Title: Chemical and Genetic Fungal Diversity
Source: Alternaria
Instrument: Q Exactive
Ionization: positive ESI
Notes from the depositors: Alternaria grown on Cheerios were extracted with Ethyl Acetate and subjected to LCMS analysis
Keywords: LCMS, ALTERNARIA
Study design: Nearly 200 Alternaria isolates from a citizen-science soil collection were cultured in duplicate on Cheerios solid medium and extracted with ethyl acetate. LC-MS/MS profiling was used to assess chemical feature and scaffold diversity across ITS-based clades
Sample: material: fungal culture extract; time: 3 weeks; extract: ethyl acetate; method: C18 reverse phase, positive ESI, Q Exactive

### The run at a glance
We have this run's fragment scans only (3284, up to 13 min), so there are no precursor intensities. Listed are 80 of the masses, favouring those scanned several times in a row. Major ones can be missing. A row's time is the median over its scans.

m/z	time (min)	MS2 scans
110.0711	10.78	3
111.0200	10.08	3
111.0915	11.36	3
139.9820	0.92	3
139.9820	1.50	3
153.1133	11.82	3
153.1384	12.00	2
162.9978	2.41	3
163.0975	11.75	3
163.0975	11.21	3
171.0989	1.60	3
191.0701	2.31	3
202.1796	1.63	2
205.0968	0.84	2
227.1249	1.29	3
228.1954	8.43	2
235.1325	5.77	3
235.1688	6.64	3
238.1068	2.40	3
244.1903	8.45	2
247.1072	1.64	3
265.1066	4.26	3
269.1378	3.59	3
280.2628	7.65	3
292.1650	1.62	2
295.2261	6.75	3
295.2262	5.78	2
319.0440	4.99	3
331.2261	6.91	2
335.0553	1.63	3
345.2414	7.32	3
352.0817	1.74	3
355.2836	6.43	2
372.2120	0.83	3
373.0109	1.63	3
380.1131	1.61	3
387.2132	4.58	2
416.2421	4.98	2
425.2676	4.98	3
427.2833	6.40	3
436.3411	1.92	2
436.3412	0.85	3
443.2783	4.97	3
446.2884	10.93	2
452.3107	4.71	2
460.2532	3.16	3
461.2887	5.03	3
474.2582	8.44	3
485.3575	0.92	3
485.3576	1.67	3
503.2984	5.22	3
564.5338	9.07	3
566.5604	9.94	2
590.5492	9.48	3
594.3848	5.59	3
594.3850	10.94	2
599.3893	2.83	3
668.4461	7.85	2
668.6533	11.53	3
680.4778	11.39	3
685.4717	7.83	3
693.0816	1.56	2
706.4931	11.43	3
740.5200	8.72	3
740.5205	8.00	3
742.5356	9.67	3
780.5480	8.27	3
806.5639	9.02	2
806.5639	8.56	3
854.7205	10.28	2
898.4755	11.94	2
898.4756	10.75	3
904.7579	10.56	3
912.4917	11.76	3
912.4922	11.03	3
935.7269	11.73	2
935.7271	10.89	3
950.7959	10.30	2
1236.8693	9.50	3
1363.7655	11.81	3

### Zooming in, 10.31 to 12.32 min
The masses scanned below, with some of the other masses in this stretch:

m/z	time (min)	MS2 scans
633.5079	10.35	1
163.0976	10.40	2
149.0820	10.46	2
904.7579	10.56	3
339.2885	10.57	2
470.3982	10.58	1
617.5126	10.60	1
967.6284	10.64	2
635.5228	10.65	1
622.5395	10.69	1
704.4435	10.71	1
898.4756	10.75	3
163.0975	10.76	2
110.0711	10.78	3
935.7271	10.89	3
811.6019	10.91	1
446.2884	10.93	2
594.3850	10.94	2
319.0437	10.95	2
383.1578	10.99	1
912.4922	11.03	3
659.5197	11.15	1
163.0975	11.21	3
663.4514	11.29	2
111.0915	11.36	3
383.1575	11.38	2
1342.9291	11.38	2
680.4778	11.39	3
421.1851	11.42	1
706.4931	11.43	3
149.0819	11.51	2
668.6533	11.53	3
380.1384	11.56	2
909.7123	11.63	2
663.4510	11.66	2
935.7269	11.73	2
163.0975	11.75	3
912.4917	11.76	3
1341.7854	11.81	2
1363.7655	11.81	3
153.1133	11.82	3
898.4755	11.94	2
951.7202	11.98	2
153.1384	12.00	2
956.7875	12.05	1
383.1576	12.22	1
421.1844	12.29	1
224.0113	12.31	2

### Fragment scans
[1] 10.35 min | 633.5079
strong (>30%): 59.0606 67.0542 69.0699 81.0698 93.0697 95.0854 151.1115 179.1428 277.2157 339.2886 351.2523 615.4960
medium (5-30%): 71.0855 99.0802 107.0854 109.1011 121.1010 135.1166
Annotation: Ion formula C39H69O6+; adduct and structure open. Estimated probability 0.93.
Peaks: m/z 67.0542 C5H7+; m/z 69.0699 C5H9+; m/z 71.0855 C5H11+; m/z 81.0698 C6H9+; m/z 93.0697 C7H9+; m/z 95.0854 C7H11+; m/z 99.0802 C6H11O+; m/z 107.0854 C8H11+; m/z 109.1011 C8H13+; m/z 121.1010 C9H13+; m/z 135.1166 C10H15+; m/z 151.1115 C10H15O+; m/z 179.1428 C12H19O+; m/z 277.2157 C18H29O2+; m/z 339.2886 C21H39O3+; m/z 351.2523 C21H35O4+; m/z 615.4960 C39H67O5+ (loss of H2O)

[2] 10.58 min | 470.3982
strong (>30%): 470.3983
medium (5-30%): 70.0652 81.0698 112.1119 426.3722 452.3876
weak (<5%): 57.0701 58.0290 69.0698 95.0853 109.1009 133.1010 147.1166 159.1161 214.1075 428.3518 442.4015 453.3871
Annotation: Ion formula C31H52NO2+; adduct and structure open. Estimated probability 0.93.
Peaks: m/z 57.0701 C4H9+; m/z 58.0290 C2H4NO+; m/z 69.0698 C5H9+; m/z 70.0652 C4H8N+; m/z 81.0698 C6H9+; m/z 95.0853 C7H11+; m/z 109.1009 C8H13+; m/z 112.1119 C7H14N+; m/z 133.1010 C10H13+; m/z 147.1166 C11H15+; m/z 159.1161 C12H15+; m/z 426.3722 C29H48NO+ (loss of C2H4O); m/z 428.3518 C28H46NO2+ (loss of C3H6); m/z 452.3876 C31H50NO+ (loss of H2O); m/z 470.3983 precursor

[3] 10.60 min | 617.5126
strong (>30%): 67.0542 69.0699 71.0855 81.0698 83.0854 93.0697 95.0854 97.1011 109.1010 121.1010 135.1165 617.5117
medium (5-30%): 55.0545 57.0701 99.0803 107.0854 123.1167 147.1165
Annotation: Ion formula probably C39H69O5+. Estimated probability 0.70.
Peaks: m/z 55.0545 C4H7+; m/z 57.0701 C4H9+; m/z 67.0542 C5H7+; m/z 69.0699 C5H9+; m/z 71.0855 C5H11+; m/z 81.0698 C6H9+; m/z 83.0854 C6H11+; m/z 93.0697 C7H9+; m/z 95.0854 C7H11+; m/z 97.1011 C7H13+; m/z 99.0803 C6H11O+; m/z 107.0854 C8H11+; m/z 109.1010 C8H13+; m/z 121.1010 C9H13+; m/z 123.1167 C9H15+; m/z 135.1165 C10H15+; m/z 147.1165 C11H15+; m/z 617.5117 precursor

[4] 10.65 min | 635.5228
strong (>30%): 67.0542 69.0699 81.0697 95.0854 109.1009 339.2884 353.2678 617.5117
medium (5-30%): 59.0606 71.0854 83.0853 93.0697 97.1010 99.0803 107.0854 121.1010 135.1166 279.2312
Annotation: Ion formula probably C39H71O6+.
Peaks: m/z 67.0542 C5H7+; m/z 69.0699 C5H9+; m/z 71.0854 C5H11+; m/z 81.0697 C6H9+; m/z 83.0853 C6H11+; m/z 93.0697 C7H9+; m/z 95.0854 C7H11+; m/z 97.1010 C7H13+; m/z 99.0803 C6H11O+; m/z 107.0854 C8H11+; m/z 109.1009 C8H13+; m/z 121.1010 C9H13+; m/z 135.1166 C10H15+; m/z 279.2312 C18H31O2+; m/z 339.2884 C21H39O3+; m/z 353.2678 C21H37O4+; m/z 617.5117 C39H69O5+ (loss of H2O)

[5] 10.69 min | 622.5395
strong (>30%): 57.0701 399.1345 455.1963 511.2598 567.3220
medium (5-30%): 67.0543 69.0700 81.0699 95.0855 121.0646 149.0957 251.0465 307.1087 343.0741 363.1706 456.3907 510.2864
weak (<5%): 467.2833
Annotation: Ion formula C38H72NO5+; adduct and structure open. This scan alone may not settle the call. Much of the strong signal is not assigned to this ion.

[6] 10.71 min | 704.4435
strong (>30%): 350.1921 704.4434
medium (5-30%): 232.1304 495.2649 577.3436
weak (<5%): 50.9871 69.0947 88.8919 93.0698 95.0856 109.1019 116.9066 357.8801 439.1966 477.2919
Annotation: C36H63N3NaO9+; most likely C36H63N3O9 as [M+Na]+. No structure assigned. Estimated probability 0.86.
Structure candidates for C36H63N3O9 [M+Na]+, most likely first: Enniatin A, CCC(C)C1C(=O)OC(C(C)C)C(=O)N(C)C(C(C)CC)C(=O)OC(C(C)C)C(=O)N(C)C(C(C)CC)C(=O)OC(C(C)C)C(=O)N1C 22%; Enniatin A2, CCC(C)C1C(=O)OC(C(C)C)C(=O)N(C)C(C(C)CC)C(=O)OC(C(C)C)C(=O)N(C)C(CC(C)C)C(=O)OC(C(C)C)C(=O)N1C 7%; Enniatin C, CC(C)CC1C(=O)OC(C(C)C)C(=O)N(C)C(CC(C)C)C(=O)OC(C(C)C)C(=O)N(C)C(CC(C)C)C(=O)OC(C(C)C)C(=O)N1C 5%; CCCCC1C(=O)OC(C(C)C)C(=O)N(C)C(C(C)CC)C(=O)OC(C(C)C)C(=O)N(C)C(C(C)CC)C(=O)OC(C(C)C)C(=O)N1C (in silico) 3%; not listed 63%
Peaks: m/z 93.0698 C7H9+; m/z 95.0856 C7H11+; m/z 109.1019 C8H13+; m/z 232.1304 C12H19NNaO2+; m/z 439.1966 C22H31O9+; m/z 477.2919 C24H42N2NaO6+; m/z 577.3436 C29H50N2NaO8+ (loss of C7H13NO); m/z 704.4434 precursor

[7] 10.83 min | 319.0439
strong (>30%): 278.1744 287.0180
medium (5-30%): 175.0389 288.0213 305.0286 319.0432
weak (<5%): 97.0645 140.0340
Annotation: [M+H]+ of C15H10O8; a weak lead is Lateropyrone, COC(=O)c1oc(=O)c2c(O)c3c(=O)cc(C)oc3cc2c1O or something close to it. Estimated probability 0.65.
Structure candidates for C15H10O8 [M+H]+, most likely first: Lateropyrone, COC(=O)c1oc(=O)c2c(O)c3c(=O)cc(C)oc3cc2c1O 26%; COC(=O)c1c(C)c2c(=O)cc(O)c3c(O)oc(O)c(c1=O)c32 15%; not listed 59%
Peaks: m/z 175.0389 C10H7O3+ (loss of C5H4O5); m/z 305.0286 C14H9O8+ (loss of CH2); m/z 319.0432 precursor

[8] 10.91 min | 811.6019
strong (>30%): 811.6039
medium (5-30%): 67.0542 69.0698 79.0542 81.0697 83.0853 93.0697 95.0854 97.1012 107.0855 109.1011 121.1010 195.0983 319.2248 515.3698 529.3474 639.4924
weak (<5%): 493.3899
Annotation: Ion formula probably C48H84NaO8+.
Peaks: m/z 67.0542 C5H7+; m/z 69.0698 C5H9+; m/z 79.0542 C6H7+; m/z 81.0697 C6H9+; m/z 83.0853 C6H11+; m/z 93.0697 C7H9+; m/z 95.0854 C7H11+; m/z 97.1012 C7H13+; m/z 107.0855 C8H11+; m/z 109.1011 C8H13+; m/z 121.1010 C9H13+; m/z 195.0983 C9H16NaO3+; m/z 319.2248 C18H32NaO3+; m/z 515.3698 C30H52NaO5+; m/z 529.3474 C30H50NaO6+; m/z 811.6039 precursor

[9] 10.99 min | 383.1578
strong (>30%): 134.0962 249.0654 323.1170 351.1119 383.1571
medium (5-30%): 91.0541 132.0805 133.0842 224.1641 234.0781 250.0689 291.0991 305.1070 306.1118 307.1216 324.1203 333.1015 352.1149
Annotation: By mass alone: 134.0962 C9H12N+, 132.0805 C9H10N+, 91.0541 C7H7+.

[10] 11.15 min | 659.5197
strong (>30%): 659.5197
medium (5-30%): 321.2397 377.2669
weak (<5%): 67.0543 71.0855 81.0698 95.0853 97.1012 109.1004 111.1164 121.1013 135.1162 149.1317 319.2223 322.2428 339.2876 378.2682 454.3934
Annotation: C39H72NaO6+; most likely C39H72O6 as [M+Na]+. No structure assigned. Estimated probability 0.84.
Structure candidates for C39H72O6 [M+Na]+, most likely first: CCCCCCC(O)CC=CCCCCCCCC(=O)OCCCOC(=O)CCCCCCCC=CCC(O)CCCCCC 11%; CCCCCCCCC1OC1CCCCCCCC(=O)OCC(C)OC(=O)CCCCCCCC1OC1CCCCCCCC 5%; not listed 84%
Peaks: m/z 67.0543 C5H7+; m/z 71.0855 C5H11+; m/z 81.0698 C6H9+; m/z 95.0853 C7H11+; m/z 97.1012 C7H13+; m/z 109.1004 C8H13+; m/z 111.1164 C8H15+; m/z 121.1013 C9H13+; m/z 135.1162 C10H15+; m/z 149.1317 C11H17+; m/z 321.2397 C18H34NaO3+; m/z 339.2876 C21H39O3+; m/z 659.5197 precursor

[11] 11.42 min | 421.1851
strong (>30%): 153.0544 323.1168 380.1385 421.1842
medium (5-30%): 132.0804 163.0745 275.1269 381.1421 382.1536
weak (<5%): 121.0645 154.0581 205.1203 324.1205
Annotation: C22H29O8+; most likely C22H28O8 as [M+H]+. No structure assigned. Much of the strong signal is not assigned to this ion.

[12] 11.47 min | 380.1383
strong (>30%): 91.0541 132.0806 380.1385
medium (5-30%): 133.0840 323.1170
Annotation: Ion formula C24H18N3O2+; adduct and structure open. Estimated probability 0.99.
Peaks: m/z 91.0541 C7H7+; m/z 132.0806 C9H10N+; m/z 323.1170 C22H15N2O+ (loss of C2H3NO); m/z 380.1385 precursor

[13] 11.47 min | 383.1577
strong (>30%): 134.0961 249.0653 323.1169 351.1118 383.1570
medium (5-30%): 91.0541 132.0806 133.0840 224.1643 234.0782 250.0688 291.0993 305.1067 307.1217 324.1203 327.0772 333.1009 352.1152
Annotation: By mass alone: 134.0961 C9H12N+, 132.0806 C9H10N+, 91.0541 C7H7+.

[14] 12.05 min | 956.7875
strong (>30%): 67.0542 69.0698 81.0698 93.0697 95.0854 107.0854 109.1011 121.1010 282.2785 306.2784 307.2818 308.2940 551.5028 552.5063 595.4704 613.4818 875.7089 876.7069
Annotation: Ion formula C57H107NNaO8+; adduct and structure open. This ion alone may not settle the call. Estimated probability 0.94.
Peaks: m/z 67.0542 C5H7+; m/z 69.0698 C5H9+; m/z 81.0698 C6H9+; m/z 93.0697 C7H9+; m/z 95.0854 C7H11+; m/z 107.0854 C8H11+; m/z 109.1011 C8H13+; m/z 121.1010 C9H13+; m/z 282.2785 C18H36NO+; m/z 306.2784 C20H36NO+; m/z 308.2940 C20H38NO+; m/z 551.5028 C35H67O4+; m/z 595.4704 C37H64NaO4+

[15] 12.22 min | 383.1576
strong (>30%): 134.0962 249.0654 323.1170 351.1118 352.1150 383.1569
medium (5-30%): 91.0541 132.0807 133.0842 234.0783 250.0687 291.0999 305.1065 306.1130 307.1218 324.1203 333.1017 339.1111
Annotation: By mass alone: 134.0962 C9H12N+, 132.0807 C9H10N+, 91.0541 C7H7+.

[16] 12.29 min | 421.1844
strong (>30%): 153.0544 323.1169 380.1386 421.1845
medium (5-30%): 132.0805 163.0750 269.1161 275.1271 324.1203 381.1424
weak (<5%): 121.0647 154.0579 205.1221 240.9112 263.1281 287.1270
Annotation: C22H29O8+; most likely C22H28O8 as [M+H]+. No structure assigned.

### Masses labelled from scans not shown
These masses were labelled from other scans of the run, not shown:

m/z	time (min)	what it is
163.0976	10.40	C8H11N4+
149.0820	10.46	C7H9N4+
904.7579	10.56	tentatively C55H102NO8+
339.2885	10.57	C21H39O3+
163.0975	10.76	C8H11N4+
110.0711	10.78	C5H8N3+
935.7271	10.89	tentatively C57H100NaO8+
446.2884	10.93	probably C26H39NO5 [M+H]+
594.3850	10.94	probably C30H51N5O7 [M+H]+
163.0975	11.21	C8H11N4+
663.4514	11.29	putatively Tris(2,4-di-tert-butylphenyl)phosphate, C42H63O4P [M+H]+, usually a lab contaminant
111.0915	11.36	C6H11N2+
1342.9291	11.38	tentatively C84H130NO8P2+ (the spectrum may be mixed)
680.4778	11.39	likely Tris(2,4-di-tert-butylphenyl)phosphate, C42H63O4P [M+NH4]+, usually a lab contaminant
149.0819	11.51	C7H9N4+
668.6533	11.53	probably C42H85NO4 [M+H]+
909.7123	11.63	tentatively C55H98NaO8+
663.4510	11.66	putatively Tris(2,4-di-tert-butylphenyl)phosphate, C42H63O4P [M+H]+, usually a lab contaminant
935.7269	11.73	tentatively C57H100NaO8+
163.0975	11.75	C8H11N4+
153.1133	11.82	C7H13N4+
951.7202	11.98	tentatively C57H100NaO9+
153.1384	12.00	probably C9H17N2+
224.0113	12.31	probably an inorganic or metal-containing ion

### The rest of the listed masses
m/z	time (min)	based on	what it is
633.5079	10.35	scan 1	C39H69O6+
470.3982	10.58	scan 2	C31H52NO2+
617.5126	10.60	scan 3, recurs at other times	tentatively C39H69O5+ (perhaps background, or a peak's tail)
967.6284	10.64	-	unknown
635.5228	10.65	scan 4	tentatively C39H71O6+
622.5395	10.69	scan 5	probably C38H72NO5+ (the spectrum may be mixed)
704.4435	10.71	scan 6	probably C36H63N3O9 [M+Na]+
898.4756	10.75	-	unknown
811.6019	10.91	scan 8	tentatively C48H84NaO8+
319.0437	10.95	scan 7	tentatively Lateropyrone or an isomer, C15H10O8 [M+H]+
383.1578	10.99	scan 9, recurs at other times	unknown (perhaps background, or a peak's tail)
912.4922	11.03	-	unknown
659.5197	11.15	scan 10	probably C39H72O6 [M+Na]+
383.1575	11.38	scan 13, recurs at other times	unknown (perhaps background, or a peak's tail)
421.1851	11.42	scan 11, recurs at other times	probably C22H28O8 [M+H]+ (the spectrum may be mixed) (perhaps background, or a peak's tail)
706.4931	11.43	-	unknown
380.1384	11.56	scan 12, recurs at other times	C24H18N3O2+ (perhaps background, or a peak's tail)
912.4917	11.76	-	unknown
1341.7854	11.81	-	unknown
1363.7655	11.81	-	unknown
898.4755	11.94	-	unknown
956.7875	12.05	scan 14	probably C57H107NNaO8+
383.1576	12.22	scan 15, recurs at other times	unknown (perhaps background, or a peak's tail)
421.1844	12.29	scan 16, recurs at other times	probably C22H28O8 [M+H]+ (perhaps background, or a peak's tail)